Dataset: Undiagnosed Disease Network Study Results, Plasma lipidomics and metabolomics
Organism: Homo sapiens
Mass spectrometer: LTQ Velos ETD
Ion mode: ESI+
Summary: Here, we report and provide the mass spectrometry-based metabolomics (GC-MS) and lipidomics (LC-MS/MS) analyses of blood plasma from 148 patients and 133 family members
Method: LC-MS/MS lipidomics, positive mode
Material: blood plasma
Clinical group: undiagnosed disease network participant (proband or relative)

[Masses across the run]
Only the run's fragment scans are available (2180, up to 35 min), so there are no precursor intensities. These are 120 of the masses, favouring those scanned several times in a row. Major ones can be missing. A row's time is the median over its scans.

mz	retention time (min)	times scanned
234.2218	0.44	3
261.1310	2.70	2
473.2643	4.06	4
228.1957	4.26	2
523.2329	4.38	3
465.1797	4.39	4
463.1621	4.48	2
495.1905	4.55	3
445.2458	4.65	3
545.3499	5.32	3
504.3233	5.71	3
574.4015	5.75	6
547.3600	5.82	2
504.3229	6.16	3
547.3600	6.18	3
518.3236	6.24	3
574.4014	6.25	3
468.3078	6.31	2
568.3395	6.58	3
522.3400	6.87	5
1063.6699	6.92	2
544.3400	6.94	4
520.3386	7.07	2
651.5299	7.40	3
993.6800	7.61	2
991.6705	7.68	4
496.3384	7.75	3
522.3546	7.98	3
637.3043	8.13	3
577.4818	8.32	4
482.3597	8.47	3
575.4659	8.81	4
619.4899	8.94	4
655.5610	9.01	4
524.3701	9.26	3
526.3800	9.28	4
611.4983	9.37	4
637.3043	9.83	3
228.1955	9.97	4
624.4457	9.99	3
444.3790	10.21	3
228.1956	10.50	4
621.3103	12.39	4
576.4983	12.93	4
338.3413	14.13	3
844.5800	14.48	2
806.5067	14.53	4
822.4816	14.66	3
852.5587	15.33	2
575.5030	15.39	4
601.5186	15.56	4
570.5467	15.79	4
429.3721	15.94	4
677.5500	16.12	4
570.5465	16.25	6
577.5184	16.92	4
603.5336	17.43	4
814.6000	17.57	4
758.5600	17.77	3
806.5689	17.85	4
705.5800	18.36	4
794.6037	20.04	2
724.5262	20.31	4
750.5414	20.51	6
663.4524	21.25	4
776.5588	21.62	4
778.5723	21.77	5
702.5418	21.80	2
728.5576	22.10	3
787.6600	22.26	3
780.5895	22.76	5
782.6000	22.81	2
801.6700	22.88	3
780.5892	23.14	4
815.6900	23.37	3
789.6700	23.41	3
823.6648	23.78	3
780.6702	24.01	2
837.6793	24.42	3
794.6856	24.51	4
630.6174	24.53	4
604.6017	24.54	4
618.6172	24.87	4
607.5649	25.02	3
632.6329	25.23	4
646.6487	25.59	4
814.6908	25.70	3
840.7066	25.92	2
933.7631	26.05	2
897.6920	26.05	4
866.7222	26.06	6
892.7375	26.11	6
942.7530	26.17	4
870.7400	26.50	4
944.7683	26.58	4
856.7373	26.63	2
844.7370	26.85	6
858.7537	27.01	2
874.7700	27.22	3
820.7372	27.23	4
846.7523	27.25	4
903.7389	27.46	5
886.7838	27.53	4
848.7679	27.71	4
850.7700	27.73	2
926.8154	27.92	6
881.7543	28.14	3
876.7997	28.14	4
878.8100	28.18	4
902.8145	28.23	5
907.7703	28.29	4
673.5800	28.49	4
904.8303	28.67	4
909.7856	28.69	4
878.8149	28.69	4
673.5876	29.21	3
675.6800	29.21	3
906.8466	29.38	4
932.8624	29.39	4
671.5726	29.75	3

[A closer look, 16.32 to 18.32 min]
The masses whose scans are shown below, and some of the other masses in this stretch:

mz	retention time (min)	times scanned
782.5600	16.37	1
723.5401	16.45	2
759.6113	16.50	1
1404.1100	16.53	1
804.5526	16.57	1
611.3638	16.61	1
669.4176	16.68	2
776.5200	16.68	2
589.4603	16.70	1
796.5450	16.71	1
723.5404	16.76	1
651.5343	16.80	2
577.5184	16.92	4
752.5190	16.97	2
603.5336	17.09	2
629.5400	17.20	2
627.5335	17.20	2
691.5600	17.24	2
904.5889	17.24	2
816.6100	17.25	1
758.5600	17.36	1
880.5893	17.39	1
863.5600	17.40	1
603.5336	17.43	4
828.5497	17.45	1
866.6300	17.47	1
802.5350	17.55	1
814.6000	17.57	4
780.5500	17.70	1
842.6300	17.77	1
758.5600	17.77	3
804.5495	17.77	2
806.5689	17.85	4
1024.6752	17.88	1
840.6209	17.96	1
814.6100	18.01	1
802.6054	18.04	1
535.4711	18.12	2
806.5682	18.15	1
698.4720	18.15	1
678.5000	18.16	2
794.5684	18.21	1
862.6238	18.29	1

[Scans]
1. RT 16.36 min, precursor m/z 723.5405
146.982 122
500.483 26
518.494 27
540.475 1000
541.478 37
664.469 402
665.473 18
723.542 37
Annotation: Tentatively the lipid SM 34:2;O2 (C39H77N2O6P, [M+Na]+).

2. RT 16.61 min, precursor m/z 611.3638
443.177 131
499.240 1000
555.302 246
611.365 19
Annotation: Ion formula probably C40H52O3P+. Class: Benzene and substituted derivatives.
Chance of each structure for C40H51O3P [M+H]+:
- CC(C)(C)c1ccc(OP(Oc2ccc(-c3ccccc3)cc2)Oc2ccc(C(C)(C)C)cc2C(C)(C)C)c(C(C)(C)C)c1 (in silico) 10%
- not listed 90%

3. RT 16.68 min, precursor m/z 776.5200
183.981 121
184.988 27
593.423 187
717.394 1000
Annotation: Ion formula C42H76NNaO8P+; adduct and structure open. This scan alone may not settle the call. Much of the strong signal is not assigned to this ion.

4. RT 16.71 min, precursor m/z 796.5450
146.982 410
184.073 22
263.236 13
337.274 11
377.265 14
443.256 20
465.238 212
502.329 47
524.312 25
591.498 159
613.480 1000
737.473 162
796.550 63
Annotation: [M+Na]+ of PC 34:2;O, C42H80NO9P.

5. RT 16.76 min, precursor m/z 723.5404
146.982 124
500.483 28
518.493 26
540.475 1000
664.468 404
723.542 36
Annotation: Tentatively the lipid SM 34:2;O2 (C39H77N2O6P, [M+Na]+).

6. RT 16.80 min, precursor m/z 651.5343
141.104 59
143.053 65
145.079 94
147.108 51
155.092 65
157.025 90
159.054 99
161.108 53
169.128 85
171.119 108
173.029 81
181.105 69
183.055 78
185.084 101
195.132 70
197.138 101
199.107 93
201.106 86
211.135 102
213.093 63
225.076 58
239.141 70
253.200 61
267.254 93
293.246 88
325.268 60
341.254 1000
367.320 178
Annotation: Ion formula C43H71O4+; adduct and structure open. This scan alone may not settle the call. Much of the strong signal is not assigned to this ion.

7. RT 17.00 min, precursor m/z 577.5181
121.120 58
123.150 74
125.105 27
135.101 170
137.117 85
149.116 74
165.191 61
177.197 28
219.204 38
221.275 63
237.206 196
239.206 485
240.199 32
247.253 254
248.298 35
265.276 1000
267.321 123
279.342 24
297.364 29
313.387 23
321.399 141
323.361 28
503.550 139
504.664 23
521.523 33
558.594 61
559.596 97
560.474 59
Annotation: Ion formula C37H69O4+; adduct and structure open. This scan alone may not settle the call.

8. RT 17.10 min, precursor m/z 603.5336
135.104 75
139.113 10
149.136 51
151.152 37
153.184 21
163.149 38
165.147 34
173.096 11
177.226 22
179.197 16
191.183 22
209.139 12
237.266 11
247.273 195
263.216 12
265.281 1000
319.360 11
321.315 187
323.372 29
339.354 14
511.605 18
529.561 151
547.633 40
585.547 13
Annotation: Ion formula probably C39H71O4+.

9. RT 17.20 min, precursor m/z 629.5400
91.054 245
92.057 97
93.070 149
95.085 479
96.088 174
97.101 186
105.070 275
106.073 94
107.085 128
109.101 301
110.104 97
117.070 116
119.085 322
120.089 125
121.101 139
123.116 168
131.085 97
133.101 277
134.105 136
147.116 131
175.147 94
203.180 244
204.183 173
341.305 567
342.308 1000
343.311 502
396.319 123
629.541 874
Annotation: Ion formula probably C41H71O4+. Class: Glycerolipids. The selected precursor is its M+2 isotope peak.

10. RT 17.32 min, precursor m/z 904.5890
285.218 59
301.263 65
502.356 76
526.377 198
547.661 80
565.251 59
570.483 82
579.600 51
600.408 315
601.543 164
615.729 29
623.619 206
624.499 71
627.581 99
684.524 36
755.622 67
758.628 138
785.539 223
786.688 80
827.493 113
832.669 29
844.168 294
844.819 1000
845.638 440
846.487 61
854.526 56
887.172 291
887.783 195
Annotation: Ion formula probably C47H87NO13P+. Much of the strong signal is not assigned to this ion.

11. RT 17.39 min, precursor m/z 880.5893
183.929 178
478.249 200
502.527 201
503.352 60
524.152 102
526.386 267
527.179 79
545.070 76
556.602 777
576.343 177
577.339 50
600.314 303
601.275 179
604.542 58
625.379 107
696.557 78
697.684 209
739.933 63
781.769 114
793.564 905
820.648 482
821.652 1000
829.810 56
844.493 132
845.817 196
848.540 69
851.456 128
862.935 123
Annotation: Ion formula probably C45H87NO13P+.

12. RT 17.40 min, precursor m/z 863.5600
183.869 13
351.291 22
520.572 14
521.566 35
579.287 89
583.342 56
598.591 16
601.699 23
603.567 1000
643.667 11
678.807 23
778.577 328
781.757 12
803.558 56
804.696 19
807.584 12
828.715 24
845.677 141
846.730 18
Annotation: Ion formula probably C45H84O13P+. This scan alone may not settle the call.

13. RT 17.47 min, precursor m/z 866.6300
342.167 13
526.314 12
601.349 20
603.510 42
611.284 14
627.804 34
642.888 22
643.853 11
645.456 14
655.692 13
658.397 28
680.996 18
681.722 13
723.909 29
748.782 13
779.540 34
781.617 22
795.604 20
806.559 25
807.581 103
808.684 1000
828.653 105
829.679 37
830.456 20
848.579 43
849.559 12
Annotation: Ion formula probably C46H90NO11S+. The selected precursor is its M+2 isotope peak.

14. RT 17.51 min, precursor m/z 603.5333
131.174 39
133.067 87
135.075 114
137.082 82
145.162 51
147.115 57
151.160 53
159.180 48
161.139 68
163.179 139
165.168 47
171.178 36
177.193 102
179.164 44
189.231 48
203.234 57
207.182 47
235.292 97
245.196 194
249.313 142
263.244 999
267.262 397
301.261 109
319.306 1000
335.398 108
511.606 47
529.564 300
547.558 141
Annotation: Ion formula probably C39H71O4+. Much of the strong signal is not assigned to this ion.

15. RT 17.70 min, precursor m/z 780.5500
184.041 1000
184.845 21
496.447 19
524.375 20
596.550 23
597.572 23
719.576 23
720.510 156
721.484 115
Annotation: Ion formula probably C44H79NO8P+. This scan alone may not settle the call.

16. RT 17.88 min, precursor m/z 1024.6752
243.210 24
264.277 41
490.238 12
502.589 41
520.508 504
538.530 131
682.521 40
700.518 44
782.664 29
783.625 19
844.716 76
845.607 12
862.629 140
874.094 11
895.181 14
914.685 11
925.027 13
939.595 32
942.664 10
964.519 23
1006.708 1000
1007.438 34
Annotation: Ion formula probably C52H98NO18+. Much of the strong signal is not assigned to this ion.

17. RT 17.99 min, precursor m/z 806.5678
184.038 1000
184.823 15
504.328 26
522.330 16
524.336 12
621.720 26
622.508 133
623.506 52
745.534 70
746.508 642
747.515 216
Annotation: Likely formula C46H80NO8P ([M+H]+, ion C46H81NO8P+). Class: Glycerophospholipids.

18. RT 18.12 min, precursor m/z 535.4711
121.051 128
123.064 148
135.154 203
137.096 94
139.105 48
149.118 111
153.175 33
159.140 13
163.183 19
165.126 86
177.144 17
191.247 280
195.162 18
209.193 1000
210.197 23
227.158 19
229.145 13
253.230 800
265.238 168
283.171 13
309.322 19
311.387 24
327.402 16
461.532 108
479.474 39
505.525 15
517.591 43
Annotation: By mass alone: 137.096 C9H13O+, 121.051 C5H5N4+.

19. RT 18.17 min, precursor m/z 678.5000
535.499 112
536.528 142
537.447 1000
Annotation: Ion formula probably C44H69ClNO2+. This scan alone may not settle the call.

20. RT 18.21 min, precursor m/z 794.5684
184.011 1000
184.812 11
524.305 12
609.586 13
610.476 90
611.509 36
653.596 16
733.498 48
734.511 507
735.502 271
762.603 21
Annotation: Ion formula probably C45H81NO8P+. Much of the strong signal is not assigned to this ion.

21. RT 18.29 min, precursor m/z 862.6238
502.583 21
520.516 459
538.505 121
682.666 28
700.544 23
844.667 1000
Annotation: Ion formula C46H88NO13+; adduct and structure open. This scan alone may not settle the call. Much of the strong signal is not assigned to this ion.

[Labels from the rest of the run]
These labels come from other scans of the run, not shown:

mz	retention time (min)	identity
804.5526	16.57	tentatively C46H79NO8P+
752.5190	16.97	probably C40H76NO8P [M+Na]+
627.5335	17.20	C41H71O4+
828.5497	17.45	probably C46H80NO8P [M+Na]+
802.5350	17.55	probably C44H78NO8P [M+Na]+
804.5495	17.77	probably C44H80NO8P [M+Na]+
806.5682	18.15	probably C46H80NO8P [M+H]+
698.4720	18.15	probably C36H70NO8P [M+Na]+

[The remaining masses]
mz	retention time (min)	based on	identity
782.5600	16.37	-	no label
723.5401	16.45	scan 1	tentatively SM 34:2;O2, C39H77N2O6P [M+Na]+
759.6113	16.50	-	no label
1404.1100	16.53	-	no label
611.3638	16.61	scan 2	tentatively C40H52O3P+
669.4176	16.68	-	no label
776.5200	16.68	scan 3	probably C42H76NNaO8P+ (the spectrum may be mixed)
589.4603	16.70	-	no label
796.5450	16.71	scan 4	PC 34:2;O, C42H80NO9P [M+Na]+
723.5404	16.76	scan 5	tentatively SM 34:2;O2, C39H77N2O6P [M+Na]+
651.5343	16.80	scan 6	probably C43H71O4+ (the spectrum may be mixed)
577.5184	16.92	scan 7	probably C37H69O4+
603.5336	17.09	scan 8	tentatively C39H71O4+
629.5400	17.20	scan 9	perhaps an isotope peak of C41H71O4+
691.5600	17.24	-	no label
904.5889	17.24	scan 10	tentatively C47H87NO13P+ (the spectrum may be mixed)
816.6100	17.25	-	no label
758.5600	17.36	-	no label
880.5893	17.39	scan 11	tentatively C45H87NO13P+
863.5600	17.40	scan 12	tentatively C45H84O13P+
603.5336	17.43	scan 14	tentatively C39H71O4+ (the spectrum may be mixed)
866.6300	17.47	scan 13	perhaps an isotope peak of C46H90NO11S+
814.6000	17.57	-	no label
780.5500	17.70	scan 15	tentatively C44H79NO8P+
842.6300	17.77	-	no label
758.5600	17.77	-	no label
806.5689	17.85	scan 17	probably C46H80NO8P [M+H]+
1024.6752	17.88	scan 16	tentatively C52H98NO18+ (the spectrum may be mixed)
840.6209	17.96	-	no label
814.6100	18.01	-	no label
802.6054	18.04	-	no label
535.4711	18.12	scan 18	no label
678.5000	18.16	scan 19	tentatively C44H69ClNO2+
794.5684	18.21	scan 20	tentatively C45H81NO8P+ (the spectrum may be mixed)
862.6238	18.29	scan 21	probably C46H88NO13+ (the spectrum may be mixed)